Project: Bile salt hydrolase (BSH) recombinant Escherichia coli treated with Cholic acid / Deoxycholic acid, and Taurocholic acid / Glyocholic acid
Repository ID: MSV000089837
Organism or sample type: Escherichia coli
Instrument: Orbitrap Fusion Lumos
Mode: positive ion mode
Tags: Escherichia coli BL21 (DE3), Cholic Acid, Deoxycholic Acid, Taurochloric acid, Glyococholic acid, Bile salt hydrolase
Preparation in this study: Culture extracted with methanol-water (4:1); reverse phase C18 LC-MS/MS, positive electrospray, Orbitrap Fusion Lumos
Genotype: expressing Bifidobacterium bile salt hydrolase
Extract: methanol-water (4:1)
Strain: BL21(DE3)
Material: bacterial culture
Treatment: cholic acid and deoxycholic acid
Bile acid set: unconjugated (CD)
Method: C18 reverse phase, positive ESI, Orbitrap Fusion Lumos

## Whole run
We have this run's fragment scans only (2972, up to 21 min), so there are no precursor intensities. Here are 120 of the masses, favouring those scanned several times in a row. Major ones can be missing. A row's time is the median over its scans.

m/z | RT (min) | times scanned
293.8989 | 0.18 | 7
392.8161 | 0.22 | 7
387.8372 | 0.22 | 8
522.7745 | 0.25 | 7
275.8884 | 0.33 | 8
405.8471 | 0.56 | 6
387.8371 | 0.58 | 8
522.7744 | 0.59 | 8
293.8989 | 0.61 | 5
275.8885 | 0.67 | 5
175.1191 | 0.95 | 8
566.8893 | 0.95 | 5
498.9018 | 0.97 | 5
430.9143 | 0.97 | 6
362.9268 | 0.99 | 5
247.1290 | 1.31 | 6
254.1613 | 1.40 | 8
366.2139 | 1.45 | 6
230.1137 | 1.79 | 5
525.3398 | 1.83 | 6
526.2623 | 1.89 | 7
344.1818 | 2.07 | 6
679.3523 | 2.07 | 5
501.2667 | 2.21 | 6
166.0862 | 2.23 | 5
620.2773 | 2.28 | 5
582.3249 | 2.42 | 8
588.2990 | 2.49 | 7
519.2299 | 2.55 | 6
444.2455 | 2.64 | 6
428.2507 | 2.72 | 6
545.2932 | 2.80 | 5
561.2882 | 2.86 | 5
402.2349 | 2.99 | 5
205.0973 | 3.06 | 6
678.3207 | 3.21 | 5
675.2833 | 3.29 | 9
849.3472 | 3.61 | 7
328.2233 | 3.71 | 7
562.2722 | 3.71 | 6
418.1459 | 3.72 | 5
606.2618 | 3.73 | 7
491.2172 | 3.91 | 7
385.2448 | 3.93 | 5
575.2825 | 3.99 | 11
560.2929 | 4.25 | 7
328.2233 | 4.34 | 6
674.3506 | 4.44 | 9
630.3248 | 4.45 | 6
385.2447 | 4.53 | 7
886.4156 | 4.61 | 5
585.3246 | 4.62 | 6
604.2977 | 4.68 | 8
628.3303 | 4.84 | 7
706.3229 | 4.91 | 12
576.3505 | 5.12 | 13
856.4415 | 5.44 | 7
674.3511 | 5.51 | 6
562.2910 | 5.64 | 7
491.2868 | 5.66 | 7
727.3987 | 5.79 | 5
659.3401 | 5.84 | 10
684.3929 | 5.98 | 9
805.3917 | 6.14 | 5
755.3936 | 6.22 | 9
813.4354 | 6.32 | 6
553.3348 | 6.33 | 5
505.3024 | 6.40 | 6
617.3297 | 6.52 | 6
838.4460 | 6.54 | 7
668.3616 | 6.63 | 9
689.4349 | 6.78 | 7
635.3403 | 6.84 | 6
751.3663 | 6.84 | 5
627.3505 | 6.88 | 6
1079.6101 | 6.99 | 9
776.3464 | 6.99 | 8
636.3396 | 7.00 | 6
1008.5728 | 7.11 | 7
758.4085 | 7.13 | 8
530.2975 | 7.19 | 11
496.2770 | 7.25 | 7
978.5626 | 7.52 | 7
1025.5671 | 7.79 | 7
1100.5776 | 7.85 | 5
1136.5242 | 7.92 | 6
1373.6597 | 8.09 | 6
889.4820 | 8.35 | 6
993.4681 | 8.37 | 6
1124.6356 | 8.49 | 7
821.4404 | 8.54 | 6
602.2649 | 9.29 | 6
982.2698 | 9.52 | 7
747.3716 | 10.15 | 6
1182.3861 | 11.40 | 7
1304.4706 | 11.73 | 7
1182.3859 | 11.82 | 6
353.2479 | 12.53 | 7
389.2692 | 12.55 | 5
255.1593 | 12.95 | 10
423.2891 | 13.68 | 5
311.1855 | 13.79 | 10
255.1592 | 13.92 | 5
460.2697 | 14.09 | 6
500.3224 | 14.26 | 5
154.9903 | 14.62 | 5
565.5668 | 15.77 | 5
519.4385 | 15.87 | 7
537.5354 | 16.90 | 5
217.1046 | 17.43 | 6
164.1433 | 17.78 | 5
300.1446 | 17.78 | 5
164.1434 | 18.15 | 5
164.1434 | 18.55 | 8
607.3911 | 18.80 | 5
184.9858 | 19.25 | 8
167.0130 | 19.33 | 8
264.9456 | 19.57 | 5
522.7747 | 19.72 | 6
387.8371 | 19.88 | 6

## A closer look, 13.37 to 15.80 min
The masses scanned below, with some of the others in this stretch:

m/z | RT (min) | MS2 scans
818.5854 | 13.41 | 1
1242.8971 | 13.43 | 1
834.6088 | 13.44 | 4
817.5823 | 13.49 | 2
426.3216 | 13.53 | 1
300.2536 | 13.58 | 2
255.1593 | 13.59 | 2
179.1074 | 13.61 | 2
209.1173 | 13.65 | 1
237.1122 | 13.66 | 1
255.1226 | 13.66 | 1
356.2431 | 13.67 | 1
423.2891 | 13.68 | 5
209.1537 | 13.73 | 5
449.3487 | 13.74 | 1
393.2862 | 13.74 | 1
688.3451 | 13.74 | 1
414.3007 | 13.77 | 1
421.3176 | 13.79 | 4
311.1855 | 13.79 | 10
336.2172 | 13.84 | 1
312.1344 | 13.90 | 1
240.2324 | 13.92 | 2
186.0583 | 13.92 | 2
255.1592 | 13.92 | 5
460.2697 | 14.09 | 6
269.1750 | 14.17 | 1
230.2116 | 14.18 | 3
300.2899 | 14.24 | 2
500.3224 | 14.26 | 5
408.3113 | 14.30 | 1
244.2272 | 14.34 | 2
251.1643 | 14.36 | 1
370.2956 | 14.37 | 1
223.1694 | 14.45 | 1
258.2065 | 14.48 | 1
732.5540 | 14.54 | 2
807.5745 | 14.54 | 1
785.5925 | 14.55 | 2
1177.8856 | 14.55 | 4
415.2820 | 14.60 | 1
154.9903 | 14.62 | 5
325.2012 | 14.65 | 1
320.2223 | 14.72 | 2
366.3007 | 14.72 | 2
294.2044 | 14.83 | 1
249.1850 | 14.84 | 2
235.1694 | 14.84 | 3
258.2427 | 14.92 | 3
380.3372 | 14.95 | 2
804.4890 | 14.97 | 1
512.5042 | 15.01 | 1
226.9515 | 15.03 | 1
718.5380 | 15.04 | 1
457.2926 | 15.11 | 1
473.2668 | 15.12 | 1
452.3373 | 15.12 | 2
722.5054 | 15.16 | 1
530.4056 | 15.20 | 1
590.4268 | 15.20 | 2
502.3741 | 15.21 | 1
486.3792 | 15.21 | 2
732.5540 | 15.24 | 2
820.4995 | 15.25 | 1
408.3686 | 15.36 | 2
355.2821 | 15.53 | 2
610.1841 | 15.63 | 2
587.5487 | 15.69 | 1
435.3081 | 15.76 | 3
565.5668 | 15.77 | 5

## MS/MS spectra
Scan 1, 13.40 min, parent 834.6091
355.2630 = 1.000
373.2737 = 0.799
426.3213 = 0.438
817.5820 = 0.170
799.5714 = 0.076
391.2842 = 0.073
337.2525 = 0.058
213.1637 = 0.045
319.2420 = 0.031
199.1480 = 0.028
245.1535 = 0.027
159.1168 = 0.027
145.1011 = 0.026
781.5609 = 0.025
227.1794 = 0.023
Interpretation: Composition C48H84NO10+; not identified further.
Assigned peaks:
- 213.1637 C16H21+
- 337.2525 C24H33O+
- 355.2630 C24H35O2+
- 373.2737 C24H37O3+
- 391.2842 C24H39O4+
- 426.3213 C24H44NO5+
- 799.5714 C48H79O9+ (loss of H2O + NH3)
- 817.5820 C48H81O10+ (loss of NH3)

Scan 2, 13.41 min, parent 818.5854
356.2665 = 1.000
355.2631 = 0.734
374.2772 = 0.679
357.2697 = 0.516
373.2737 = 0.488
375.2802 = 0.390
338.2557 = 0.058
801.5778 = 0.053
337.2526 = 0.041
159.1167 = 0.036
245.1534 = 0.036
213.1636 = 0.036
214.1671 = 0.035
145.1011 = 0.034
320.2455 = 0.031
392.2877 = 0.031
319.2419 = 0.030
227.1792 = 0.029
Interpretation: Composition C48H81O10+; not identified further. The selected precursor is its M+1 isotope peak.

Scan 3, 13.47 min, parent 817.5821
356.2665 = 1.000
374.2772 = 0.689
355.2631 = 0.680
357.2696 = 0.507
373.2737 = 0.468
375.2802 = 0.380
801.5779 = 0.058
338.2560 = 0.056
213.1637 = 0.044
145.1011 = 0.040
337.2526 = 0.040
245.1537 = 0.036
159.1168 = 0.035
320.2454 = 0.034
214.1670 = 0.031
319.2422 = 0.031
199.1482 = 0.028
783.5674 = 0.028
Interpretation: Composition C48H81O10+; not identified further. Much of the strong signal is not assigned to this ion.

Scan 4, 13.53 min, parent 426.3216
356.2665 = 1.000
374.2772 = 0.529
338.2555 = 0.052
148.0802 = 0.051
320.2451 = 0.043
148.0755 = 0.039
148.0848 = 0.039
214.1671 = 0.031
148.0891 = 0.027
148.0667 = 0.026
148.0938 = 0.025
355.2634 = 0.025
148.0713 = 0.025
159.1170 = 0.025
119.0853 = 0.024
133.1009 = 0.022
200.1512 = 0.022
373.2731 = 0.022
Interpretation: Composition C24H44NO5+; not identified further. A better scan would help confirm this. Much of the strong signal is not assigned to this ion.

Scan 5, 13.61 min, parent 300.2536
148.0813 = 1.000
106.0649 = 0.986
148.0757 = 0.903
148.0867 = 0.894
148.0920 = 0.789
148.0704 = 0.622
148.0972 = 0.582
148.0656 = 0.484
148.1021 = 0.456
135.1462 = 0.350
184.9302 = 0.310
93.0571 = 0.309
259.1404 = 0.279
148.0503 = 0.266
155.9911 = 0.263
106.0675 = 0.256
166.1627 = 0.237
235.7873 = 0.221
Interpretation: Tentative composition C17H34NO3+. A better scan would help confirm this.

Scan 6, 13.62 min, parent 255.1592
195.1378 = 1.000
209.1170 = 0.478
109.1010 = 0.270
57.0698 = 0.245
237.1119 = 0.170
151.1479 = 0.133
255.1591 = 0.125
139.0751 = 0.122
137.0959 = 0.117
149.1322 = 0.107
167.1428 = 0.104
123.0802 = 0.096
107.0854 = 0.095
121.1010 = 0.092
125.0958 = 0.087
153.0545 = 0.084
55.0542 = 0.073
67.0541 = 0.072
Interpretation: Composition C14H23O4+; not identified further.
Assigned peaks:
- 55.0542 C4H7+
- 57.0698 C4H9+ (loss of C10H14O4)
- 67.0541 C5H7+ (loss of C9H16O4)
- 107.0854 C8H11+ (loss of C6H12O4)
- 109.1010 C8H13+ (loss of C6H10O4)
- 121.1010 C9H13+ (loss of C5H10O4)
- 123.0802 C8H11O+ (loss of C6H12O3)
- 125.0958 C8H13O+ (loss of C6H10O3)
- 137.0959 C9H13O+ (loss of C5H10O3)
- 139.0751 C8H11O2+ (loss of C6H12O2)
- 149.1322 C11H17+ (loss of C3H6O4)
- 151.1479 C11H19+ (loss of C3H4O4)
- 153.0545 C8H9O3+ (loss of C6H14O)
- 167.1428 C11H19O+ (loss of C3H4O3)
- 195.1378 C12H19O2+ (loss of C2H4O2)
- 209.1170 C12H17O3+ (loss of C2H6O)
- 255.1591 C14H23O4+ precursor

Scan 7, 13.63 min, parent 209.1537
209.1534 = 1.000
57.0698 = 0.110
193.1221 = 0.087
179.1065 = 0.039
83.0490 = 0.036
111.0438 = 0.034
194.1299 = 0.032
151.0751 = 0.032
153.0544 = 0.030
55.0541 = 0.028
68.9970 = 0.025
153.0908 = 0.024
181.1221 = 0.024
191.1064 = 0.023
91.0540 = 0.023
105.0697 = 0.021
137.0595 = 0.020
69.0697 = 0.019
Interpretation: C13H21O2+; most likely C13H20O2 as [M+H]+. No structure assigned. Class: Pyrans.
Assigned peaks:
- 55.0541 C4H7+ (loss of C9H14O2)
- 57.0698 C4H9+ (loss of C9H12O2)
- 68.9970 C3HO2+ (loss of C10H20)
- 69.0697 C5H9+ (loss of C8H12O2)
- 83.0490 C5H7O+ (loss of C8H14O)
- 91.0540 C7H7+ (loss of C6H14O2)
- 105.0697 C8H9+ (loss of C5H12O2)
- 111.0438 C6H7O2+ (loss of C7H14)
- 137.0595 C8H9O2+ (loss of C5H12)
- 151.0751 C9H11O2+ (loss of C4H10)
- 153.0908 C9H13O2+ (loss of C4H8)
- 179.1065 C11H15O2+ (loss of C2H6)
- 181.1221 C11H17O2+ (loss of C2H4)
- 193.1221 C12H17O2+ (loss of CH4)
- 194.1299 C12H18O2+•
- 209.1534 C13H21O2+ precursor

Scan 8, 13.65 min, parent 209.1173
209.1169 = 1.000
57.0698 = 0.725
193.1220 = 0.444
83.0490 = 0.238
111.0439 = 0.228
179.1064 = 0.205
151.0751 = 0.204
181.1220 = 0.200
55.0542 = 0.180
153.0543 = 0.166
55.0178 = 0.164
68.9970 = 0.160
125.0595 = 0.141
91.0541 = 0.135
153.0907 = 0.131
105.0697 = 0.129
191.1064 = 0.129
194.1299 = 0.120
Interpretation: Composition C12H17O3+; not identified further.
Assigned peaks:
- 55.0178 C3H3O+ (loss of C9H14O2)
- 55.0542 C4H7+ (loss of C8H10O3)
- 57.0698 C4H9+ (loss of C8H8O3)
- 68.9970 C3HO2+ (loss of C9H16O)
- 83.0490 C5H7O+ (loss of C7H10O2)
- 91.0541 C7H7+ (loss of C5H10O3)
- 105.0697 C8H9+ (loss of C4H8O3)
- 111.0439 C6H7O2+ (loss of C6H10O)
- 125.0595 C7H9O2+ (loss of C5H8O)
- 151.0751 C9H11O2+ (loss of C3H6O)
- 153.0543 C8H9O3+ (loss of C4H8)
- 153.0907 C9H13O2+ (loss of C3H4O)
- 179.1064 C11H15O2+ (loss of CH2O)
- 181.1220 C11H17O2+ (loss of CO)
- 191.1064 C12H15O2+ (loss of H2O)
- 209.1169 C12H17O3+ precursor

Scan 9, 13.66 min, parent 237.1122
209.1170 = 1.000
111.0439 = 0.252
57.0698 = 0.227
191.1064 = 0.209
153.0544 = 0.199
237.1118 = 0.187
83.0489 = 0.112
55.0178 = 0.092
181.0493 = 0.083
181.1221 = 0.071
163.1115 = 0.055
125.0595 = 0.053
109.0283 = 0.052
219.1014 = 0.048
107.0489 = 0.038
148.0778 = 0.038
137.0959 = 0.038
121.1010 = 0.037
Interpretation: Composition C13H17O4+; not identified further.
Assigned peaks:
- 55.0178 C3H3O+ (loss of C10H14O3)
- 57.0698 C4H9+ (loss of C9H8O4)
- 83.0489 C5H7O+ (loss of C8H10O3)
- 109.0283 C6H5O2+ (loss of C7H12O2)
- 111.0439 C6H7O2+ (loss of C7H10O2)
- 125.0595 C7H9O2+ (loss of C6H8O2)
- 153.0544 C8H9O3+ (loss of C5H8O)
- 163.1115 C11H15O+ (loss of C2H2O3)
- 181.0493 C9H9O4+ (loss of C4H8)
- 181.1221 C11H17O2+ (loss of C2O2)
- 191.1064 C12H15O2+ (loss of CH2O2)
- 209.1170 C12H17O3+ (loss of CO)
- 219.1014 C13H15O3+ (loss of H2O)
- 237.1118 C13H17O4+ precursor

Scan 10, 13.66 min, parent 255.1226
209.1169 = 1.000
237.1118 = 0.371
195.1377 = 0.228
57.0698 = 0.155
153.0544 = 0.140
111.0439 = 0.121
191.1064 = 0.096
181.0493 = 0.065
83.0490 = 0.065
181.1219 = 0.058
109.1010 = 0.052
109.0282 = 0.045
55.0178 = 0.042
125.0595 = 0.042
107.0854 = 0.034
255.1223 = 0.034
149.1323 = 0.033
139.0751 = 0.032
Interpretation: Composition C13H19O5+; not identified further.
Assigned peaks:
- 55.0178 C3H3O+
- 57.0698 C4H9+ (loss of C9H10O5)
- 83.0490 C5H7O+ (loss of C8H12O4)
- 109.0282 C6H5O2+ (loss of C7H14O3)
- 109.1010 C8H13+ (loss of C5H6O5)
- 111.0439 C6H7O2+ (loss of C7H12O3)
- 125.0595 C7H9O2+ (loss of C6H10O3)
- 153.0544 C8H9O3+ (loss of C5H10O2)
- 181.0493 C9H9O4+ (loss of C4H10O)
- 181.1219 C11H17O2+ (loss of C2H2O3)
- 191.1064 C12H15O2+ (loss of CH2O2 + H2O)
- 209.1169 C12H17O3+ (loss of CH2O2)
- 237.1118 C13H17O4+ (loss of H2O)
- 255.1223 C13H19O5+ precursor

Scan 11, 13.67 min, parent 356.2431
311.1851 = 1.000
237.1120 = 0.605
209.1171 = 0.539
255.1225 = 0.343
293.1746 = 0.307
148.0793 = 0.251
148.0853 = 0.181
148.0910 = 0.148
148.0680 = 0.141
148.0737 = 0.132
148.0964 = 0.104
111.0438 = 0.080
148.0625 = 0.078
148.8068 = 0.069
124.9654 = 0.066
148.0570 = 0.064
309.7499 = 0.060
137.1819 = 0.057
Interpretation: Tentative composition C19H34NO5+. The call may need more than this one scan.
Assigned peaks:
- 111.0438 C6H7O2+
- 209.1171 C12H17O3+ (loss of C7H17NO2)
- 255.1225 C13H19O5+ (loss of C6H15N)
- 293.1746 C17H25O4+
- 311.1851 C17H27O5+ (loss of C2H7N)

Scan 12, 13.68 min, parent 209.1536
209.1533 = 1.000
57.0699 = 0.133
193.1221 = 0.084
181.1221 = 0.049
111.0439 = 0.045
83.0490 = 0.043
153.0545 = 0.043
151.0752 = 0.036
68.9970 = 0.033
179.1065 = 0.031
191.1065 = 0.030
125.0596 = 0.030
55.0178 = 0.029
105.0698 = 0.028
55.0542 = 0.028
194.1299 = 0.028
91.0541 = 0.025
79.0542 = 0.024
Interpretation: C13H21O2+; most likely C13H20O2 as [M+H]+. No structure assigned. Class: Pyrans.
Assigned peaks:
- 55.0178 C3H3O+ (loss of C10H18O)
- 55.0542 C4H7+ (loss of C9H14O2)
- 57.0699 C4H9+ (loss of C9H12O2)
- 68.9970 C3HO2+ (loss of C10H20)
- 79.0542 C6H7+ (loss of C7H14O2)
- 83.0490 C5H7O+ (loss of C8H14O)
- 91.0541 C7H7+ (loss of C6H14O2)
- 105.0698 C8H9+ (loss of C5H12O2)
- 111.0439 C6H7O2+ (loss of C7H14)
- 125.0596 C7H9O2+ (loss of C6H12)
- 151.0752 C9H11O2+ (loss of C4H10)
- 179.1065 C11H15O2+ (loss of C2H6)
- 181.1221 C11H17O2+ (loss of C2H4)
- 193.1221 C12H17O2+ (loss of CH4)
- 194.1299 C12H18O2+•
- 209.1533 C13H21O2+ precursor

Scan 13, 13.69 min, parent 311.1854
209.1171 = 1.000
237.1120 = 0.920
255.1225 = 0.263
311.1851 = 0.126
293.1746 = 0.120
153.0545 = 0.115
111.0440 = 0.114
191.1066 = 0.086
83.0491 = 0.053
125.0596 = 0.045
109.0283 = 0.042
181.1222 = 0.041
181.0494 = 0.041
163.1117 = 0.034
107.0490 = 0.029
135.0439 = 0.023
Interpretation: Tentative composition C17H27O5+.
Assigned peaks:
- 83.0491 C5H7O+
- 109.0283 C6H5O2+
- 111.0440 C6H7O2+
- 125.0596 C7H9O2+ (loss of C10H18O3)
- 153.0545 C8H9O3+ (loss of C9H18O2)
- 181.0494 C9H9O4+ (loss of C8H18O)
- 181.1222 C11H17O2+ (loss of C6H10O3)
- 191.1066 C12H15O2+ (loss of C5H12O3)
- 209.1171 C12H17O3+ (loss of C5H10O2)
- 237.1120 C13H17O4+ (loss of C4H10O)
- 255.1225 C13H19O5+ (loss of C4H8)
- 293.1746 C17H25O4+ (loss of H2O)
- 311.1851 C17H27O5+ precursor

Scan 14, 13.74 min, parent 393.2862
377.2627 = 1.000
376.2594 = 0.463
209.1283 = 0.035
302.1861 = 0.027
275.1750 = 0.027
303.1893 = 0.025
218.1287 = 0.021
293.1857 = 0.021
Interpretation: Tentative composition C21H37N4O3+. Much of the strong signal is not assigned to this ion.

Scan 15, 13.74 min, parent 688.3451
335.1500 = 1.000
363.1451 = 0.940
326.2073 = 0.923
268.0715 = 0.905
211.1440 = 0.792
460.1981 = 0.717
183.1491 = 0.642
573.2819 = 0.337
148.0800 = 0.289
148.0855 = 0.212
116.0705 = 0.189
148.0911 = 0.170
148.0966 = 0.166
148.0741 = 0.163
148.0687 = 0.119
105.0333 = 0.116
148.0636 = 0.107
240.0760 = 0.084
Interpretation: Tentative composition C36H46N7O7+.
Assigned peaks:
- 105.0333 C7H5O+
- 116.0705 C5H10NO2+
- 183.1491 C10H19N2O+
- 211.1440 C11H19N2O2+
- 240.0760 C13H10N3O2+
- 268.0715 C14H10N3O3+
- 326.2073 C16H28N3O4+
- 335.1500 C19H19N4O2+
- 363.1451 C20H19N4O3+
- 460.1981 C25H26N5O4+
- 573.2819 C31H37N6O5+ (loss of C5H9NO2)

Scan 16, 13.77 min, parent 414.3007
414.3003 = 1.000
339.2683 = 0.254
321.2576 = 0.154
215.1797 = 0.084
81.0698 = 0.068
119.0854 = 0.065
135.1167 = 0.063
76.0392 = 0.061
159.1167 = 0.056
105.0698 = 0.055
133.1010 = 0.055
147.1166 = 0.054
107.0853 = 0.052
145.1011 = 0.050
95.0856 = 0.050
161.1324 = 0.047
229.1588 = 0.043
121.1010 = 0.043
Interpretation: Composition C26H40NO3+; not identified further.
Assigned peaks:
- 76.0392 C2H6NO2+
- 81.0698 C6H9+
- 95.0856 C7H11+
- 105.0698 C8H9+
- 107.0853 C8H11+
- 119.0854 C9H11+
- 121.1010 C9H13+
- 133.1010 C10H13+
- 135.1167 C10H15+
- 145.1011 C11H13+
- 147.1166 C11H15+
- 159.1167 C12H15+
- 161.1324 C12H17+
- 215.1797 C16H23+ (loss of C10H17NO3)
- 229.1588 C16H21O+ (loss of C10H19NO2)
- 321.2576 C24H33+ (loss of C2H7NO3)
- 339.2683 C24H35O+ (loss of C2H5NO2)
- 414.3003 C26H40NO3+ precursor

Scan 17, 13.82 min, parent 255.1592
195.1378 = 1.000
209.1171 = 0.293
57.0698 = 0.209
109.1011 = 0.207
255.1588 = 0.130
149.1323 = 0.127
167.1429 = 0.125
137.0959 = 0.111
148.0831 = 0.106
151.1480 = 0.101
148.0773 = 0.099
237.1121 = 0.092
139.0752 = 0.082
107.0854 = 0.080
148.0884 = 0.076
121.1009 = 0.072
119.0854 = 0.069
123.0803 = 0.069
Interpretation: C14H23O4+; most likely C14H22O4 as [M+H]+. No structure assigned.
Assigned peaks:
- 57.0698 C4H9+ (loss of C10H14O4)
- 107.0854 C8H11+ (loss of C6H12O4)
- 109.1011 C8H13+ (loss of C6H10O4)
- 119.0854 C9H11+ (loss of C5H12O4)
- 121.1009 C9H13+ (loss of C5H10O4)
- 123.0803 C8H11O+ (loss of C6H12O3)
- 137.0959 C9H13O+ (loss of C5H10O3)
- 139.0752 C8H11O2+ (loss of C6H12O2)
- 149.1323 C11H17+ (loss of C3H6O4)
- 151.1480 C11H19+ (loss of C3H4O4)
- 167.1429 C11H19O+ (loss of C3H4O3)
- 195.1378 C12H19O2+ (loss of C2H4O2)
- 209.1171 C12H17O3+ (loss of C2H6O)
- 255.1588 C14H23O4+ precursor

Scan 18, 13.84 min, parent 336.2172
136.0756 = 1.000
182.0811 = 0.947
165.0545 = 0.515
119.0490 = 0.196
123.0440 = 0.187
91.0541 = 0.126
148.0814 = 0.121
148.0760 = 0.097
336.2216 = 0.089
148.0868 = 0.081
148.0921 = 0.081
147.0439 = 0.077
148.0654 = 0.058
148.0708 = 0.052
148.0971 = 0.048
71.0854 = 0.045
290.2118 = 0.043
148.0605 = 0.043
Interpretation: [M+H]+ of C10:0 N-Acyl Tyrosine (C19H29NO4); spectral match. CCCCCCCCCC(=O)NC(Cc1ccc(O)cc1)C(=O)O. Class: Carboxylic acids and derivatives.
Assigned peaks:
- 71.0854 C5H11+ (piece *CCCCC)
- 91.0541 C7H7+ benzyl/tropylium
- 119.0490 C8H7O+
- 123.0440 C7H7O2+
- 136.0756 C8H10NO+ tyrosine immonium
- 147.0439 C9H7O2+ (loss of C10H23NO2)
- 165.0545 C9H9O3+ (piece *C(Cc1ccc(O)cc1)C(=O)O)
- 182.0811 C9H12NO3+ (piece *NC(Cc1ccc(O)cc1)C(=O)O)
- 290.2118 C18H28NO2+ (loss of CH2O2)

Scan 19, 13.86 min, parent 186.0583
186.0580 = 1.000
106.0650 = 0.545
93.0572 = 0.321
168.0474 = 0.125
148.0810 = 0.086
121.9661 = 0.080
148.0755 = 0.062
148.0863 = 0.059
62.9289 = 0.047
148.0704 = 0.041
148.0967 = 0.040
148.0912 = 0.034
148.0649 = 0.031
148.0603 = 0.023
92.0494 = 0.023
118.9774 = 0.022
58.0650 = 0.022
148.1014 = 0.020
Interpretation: Tentative composition C8H12NO2S+. The call may need more than this one scan.
Assigned peaks:
- 92.0494 C6H6N+ (loss of C2H6O2S)
- 93.0572 C6H7N+•
- 106.0650 C7H8N+ (loss of CH4O2S)
- 168.0474 C8H10NOS+ (loss of H2O)
- 186.0580 C8H12NO2S+ precursor

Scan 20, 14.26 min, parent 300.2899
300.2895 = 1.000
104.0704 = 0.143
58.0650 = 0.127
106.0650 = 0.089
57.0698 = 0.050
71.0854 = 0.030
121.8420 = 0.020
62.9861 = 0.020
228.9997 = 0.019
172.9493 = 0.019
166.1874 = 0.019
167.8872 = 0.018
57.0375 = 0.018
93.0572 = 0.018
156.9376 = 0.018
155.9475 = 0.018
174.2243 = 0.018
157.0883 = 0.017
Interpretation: C18H38NO2+; most likely C18H37NO2 as [M+H]+. No structure assigned. Class: Carboxylic acids and derivatives.
Assigned peaks:
- 57.0698 C4H9+
- 58.0650 C3H8N+
- 71.0854 C5H11+
- 104.0704 C4H10NO2+ (loss of C14H28)
- 300.2895 C18H38NO2+ precursor
Possible structures for C18H38NO2 [M]+ (probability):
- laurcetium, CCCCCCCCCCCC[N+](C)(C)CC(=O)OCC 0.13
- something else 0.87

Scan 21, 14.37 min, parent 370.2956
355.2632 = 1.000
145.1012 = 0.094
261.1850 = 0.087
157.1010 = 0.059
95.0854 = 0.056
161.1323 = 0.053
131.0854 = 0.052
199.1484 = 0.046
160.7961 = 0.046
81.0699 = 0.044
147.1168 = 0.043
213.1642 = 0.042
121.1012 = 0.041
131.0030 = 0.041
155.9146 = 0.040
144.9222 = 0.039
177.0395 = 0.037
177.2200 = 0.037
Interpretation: Tentative composition C21H40NO4+. The call may need more than this one scan. Much of the strong signal is not assigned to this ion.

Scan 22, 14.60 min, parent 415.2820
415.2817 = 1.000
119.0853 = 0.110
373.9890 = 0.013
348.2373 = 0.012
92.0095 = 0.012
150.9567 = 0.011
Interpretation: C24H40NaO4+; most likely C24H40O4 as [M+Na]+. No structure assigned. Class: Steroids and steroid derivatives. A better scan would help confirm this.
Assigned peaks:
- 119.0853 C9H11+
- 415.2817 C24H40NaO4+ precursor
Possible structures for C24H40O4 [M+Na]+ (probability):
- Deoxycholic acid, CC(CCC(=O)O)C1CCC2C3CCC4CC(O)CCC4(C)C3CC(O)C12C 0.29
- CC(CCC(=O)O)C1CCC2C3CCC4CC(O)CCC4(C)C3C(O)CC12C 0.06
- ChenoDeoxyCholic acid, CC(CCC(=O)O)C1CCC2C3C(O)CC4CC(O)CCC4(C)C3CCC12C 0.06
- something else 0.59

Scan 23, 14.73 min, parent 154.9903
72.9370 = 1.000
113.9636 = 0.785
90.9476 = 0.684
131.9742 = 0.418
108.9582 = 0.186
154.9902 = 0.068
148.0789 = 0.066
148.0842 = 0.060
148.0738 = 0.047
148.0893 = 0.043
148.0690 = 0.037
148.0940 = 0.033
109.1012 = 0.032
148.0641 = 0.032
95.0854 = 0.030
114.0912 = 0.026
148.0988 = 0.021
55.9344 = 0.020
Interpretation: Reads as inorganic or metal-containing ion.

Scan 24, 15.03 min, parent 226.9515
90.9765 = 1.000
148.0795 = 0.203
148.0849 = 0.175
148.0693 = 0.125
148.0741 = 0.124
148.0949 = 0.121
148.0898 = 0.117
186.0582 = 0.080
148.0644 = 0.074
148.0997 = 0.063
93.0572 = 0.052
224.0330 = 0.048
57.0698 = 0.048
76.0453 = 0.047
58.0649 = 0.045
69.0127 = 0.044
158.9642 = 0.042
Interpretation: Reads as salt cluster ion.

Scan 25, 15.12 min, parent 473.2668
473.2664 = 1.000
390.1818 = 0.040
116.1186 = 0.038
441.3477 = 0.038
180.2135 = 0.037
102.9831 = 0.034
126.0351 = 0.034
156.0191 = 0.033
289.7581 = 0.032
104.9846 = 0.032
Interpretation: Tentative composition C26H42KO5+. This ion alone may not settle the call.

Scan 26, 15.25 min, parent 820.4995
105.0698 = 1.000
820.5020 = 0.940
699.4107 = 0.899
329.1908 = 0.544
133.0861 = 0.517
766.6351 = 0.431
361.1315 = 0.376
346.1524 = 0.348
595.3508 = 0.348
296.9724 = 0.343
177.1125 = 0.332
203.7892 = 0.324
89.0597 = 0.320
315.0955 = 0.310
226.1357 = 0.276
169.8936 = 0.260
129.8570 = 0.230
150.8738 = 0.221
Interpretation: By mass alone: 133.0861 C6H13O3+, 105.0698 C8H9+, 89.0597 C4H9O2+. Commonly read as 133.0861 (polyethylene glycol unit), 89.0597 (polyethylene glycol unit), though other structures fit.

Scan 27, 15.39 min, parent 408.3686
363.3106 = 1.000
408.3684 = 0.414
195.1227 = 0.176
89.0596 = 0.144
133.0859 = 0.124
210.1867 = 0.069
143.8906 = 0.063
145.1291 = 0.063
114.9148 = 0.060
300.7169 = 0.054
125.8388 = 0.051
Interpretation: [M+NH4]+ of C22H46O5; a weak lead is 2-[2-[2-(2-tetradecoxyethoxy)ethoxy]ethoxy]ethanol, CCCCCCCCCCCCCCOCCOCCOCCOCCO or something close to it. Class: Organooxygen compounds.
Assigned peaks:
- 195.1227 C8H19O5+
- 363.3106 C20H43O5+ (loss of C2H7N)
- 408.3684 C22H50NO5+ precursor

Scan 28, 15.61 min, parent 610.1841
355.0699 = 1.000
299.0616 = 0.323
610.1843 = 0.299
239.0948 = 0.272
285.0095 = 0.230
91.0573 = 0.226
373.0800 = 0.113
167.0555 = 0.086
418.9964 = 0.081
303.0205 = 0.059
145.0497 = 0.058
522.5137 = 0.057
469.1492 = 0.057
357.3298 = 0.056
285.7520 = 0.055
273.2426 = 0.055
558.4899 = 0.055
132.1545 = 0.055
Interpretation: Reads as siloxane background ion.

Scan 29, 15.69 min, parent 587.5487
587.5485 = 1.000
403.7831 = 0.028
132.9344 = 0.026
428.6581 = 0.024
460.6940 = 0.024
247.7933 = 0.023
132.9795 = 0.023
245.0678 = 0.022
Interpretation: Composition C36H72N2NaO2+; not identified further. This ion alone may not settle the call.

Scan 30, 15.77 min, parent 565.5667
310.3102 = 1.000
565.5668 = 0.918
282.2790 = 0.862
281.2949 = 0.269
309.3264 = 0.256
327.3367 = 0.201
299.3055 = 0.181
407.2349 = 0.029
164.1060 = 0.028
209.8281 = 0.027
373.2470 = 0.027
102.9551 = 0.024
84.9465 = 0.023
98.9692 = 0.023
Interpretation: Likely N-[2-(hexadecanoylamino)ethyl]octadecanamide, CCCCCCCCCCCCCCCCCC(=O)NCCNC(=O)CCCCCCCCCCCCCCC or a close isomer (C36H72N2O2, [M+H]+). Class: Fatty Acyls.
Assigned peaks:
- 281.2949 C18H37N2+
- 282.2790 C18H36NO+
- 299.3055 C18H39N2O+
- 309.3264 C20H41N2+
- 310.3102 C20H40NO+
- 327.3367 C20H43N2O+
- 565.5668 C36H73N2O2+ precursor

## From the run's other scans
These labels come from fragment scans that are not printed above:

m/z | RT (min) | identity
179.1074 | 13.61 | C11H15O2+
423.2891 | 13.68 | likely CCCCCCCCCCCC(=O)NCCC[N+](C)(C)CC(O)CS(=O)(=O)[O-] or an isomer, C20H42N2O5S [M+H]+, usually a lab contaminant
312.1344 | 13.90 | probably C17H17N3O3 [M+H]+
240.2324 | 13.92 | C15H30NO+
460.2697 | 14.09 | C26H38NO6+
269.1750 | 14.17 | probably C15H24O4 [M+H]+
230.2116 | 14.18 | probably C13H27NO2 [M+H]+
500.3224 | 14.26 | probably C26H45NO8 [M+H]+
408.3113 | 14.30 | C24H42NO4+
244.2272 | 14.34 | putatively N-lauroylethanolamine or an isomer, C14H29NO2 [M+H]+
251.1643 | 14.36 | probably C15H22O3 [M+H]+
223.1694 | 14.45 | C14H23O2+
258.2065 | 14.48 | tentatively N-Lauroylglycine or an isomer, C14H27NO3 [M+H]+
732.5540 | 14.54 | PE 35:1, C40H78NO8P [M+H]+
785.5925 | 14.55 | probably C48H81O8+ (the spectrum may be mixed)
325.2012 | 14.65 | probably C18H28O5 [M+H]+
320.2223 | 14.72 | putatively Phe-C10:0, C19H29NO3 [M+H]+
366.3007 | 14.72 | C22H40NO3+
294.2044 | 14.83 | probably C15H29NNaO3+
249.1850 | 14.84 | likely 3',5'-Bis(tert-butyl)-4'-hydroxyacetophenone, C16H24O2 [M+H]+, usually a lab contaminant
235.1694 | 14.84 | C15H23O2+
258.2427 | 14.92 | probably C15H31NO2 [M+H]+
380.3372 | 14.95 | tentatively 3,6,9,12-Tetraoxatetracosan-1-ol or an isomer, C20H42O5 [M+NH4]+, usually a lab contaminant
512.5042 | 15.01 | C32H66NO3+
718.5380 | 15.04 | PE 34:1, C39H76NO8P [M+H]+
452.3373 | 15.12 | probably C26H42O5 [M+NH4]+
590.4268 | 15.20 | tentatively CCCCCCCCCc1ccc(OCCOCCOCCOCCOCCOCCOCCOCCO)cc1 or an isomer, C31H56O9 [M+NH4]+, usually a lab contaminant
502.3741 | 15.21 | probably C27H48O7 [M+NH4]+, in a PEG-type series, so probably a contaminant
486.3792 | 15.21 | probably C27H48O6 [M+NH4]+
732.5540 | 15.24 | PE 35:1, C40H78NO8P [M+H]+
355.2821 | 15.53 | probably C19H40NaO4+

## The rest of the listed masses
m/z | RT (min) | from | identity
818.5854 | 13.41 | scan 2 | perhaps an isotope peak of C48H81O10+
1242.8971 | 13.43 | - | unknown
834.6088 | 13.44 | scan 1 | C48H84NO10+
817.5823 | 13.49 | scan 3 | probably C48H81O10+ (the spectrum may be mixed)
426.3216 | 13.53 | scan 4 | probably C24H44NO5+ (the spectrum may be mixed)
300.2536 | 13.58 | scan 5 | tentatively C17H34NO3+
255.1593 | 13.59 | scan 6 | C14H23O4+
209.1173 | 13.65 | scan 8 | C12H17O3+
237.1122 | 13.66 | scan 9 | C13H17O4+
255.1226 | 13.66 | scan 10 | C13H19O5+
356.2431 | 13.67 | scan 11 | tentatively C19H34NO5+
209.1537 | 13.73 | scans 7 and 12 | probably C13H20O2 [M+H]+
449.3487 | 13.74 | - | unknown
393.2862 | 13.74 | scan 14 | tentatively C21H37N4O3+ (the spectrum may be mixed)
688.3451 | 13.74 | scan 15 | tentatively C36H46N7O7+
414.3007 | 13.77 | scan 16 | C26H40NO3+
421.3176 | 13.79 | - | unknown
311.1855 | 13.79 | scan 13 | tentatively C17H27O5+
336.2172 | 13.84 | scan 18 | putatively C10:0 N-Acyl Tyrosine, C19H29NO4 [M+H]+
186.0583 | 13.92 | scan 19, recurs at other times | tentatively C8H12NO2S+ (perhaps background, or a peak's tail)
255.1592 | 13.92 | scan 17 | probably C14H22O4 [M+H]+
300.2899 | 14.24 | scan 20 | probably C18H37NO2 [M+H]+
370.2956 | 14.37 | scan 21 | tentatively C21H40NO4+ (the spectrum may be mixed)
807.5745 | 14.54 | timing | probably [2M+Na]+ of the molecule that gives 415.2820 (C24H40O4)
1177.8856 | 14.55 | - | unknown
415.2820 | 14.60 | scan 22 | probably C24H40O4 [M+Na]+
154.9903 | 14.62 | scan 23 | probably an inorganic or metal-containing ion
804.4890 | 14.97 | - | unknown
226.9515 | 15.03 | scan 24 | probably a salt cluster ion
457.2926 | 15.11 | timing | probably [M+Na]+ of the molecule that gives 452.3373 (C26H42O5)
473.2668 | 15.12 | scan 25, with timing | probably [M+K]+ of the molecule that gives 452.3373 (C26H42O5)
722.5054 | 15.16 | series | probably a PEG-type polymer or detergent, one of a series 44.026 Da apart in neutral mass
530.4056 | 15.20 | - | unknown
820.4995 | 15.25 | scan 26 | unknown
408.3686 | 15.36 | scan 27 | tentatively 2-[2-[2-(2-tetradecoxyethoxy)ethoxy]ethoxy]ethanol or an isomer, C22H46O5 [M+NH4]+, usually a lab contaminant
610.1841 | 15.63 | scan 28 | probably a siloxane background ion
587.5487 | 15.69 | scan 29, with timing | probably [M+Na]+ of the molecule that gives 565.5668 (likely N-[2-(hexadecanoylamino)ethyl]octadecanamide or an isomer), usually a lab contaminant
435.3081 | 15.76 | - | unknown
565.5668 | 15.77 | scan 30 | likely N-[2-(hexadecanoylamino)ethyl]octadecanamide or an isomer, C36H72N2O2 [M+H]+, usually a lab contaminant

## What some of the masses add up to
- At 14.60 min, 2 masses probably come from one molecule, C24H40O4: 415.2820 [M+Na]+ and 807.5745 [2M+Na]+.
- At 15.12 min, 3 masses probably come from one molecule, C26H42O5: 452.3373 [M+NH4]+, 457.2926 [M+Na]+ and 473.2668 [M+K]+.
- At 15.77 min, 2 masses probably come from one molecule, likely N-[2-(hexadecanoylamino)ethyl]octadecanamide or an isomer (C36H72N2O2), usually a lab contaminant: 565.5668 [M+H]+ and 587.5487 [M+Na]+.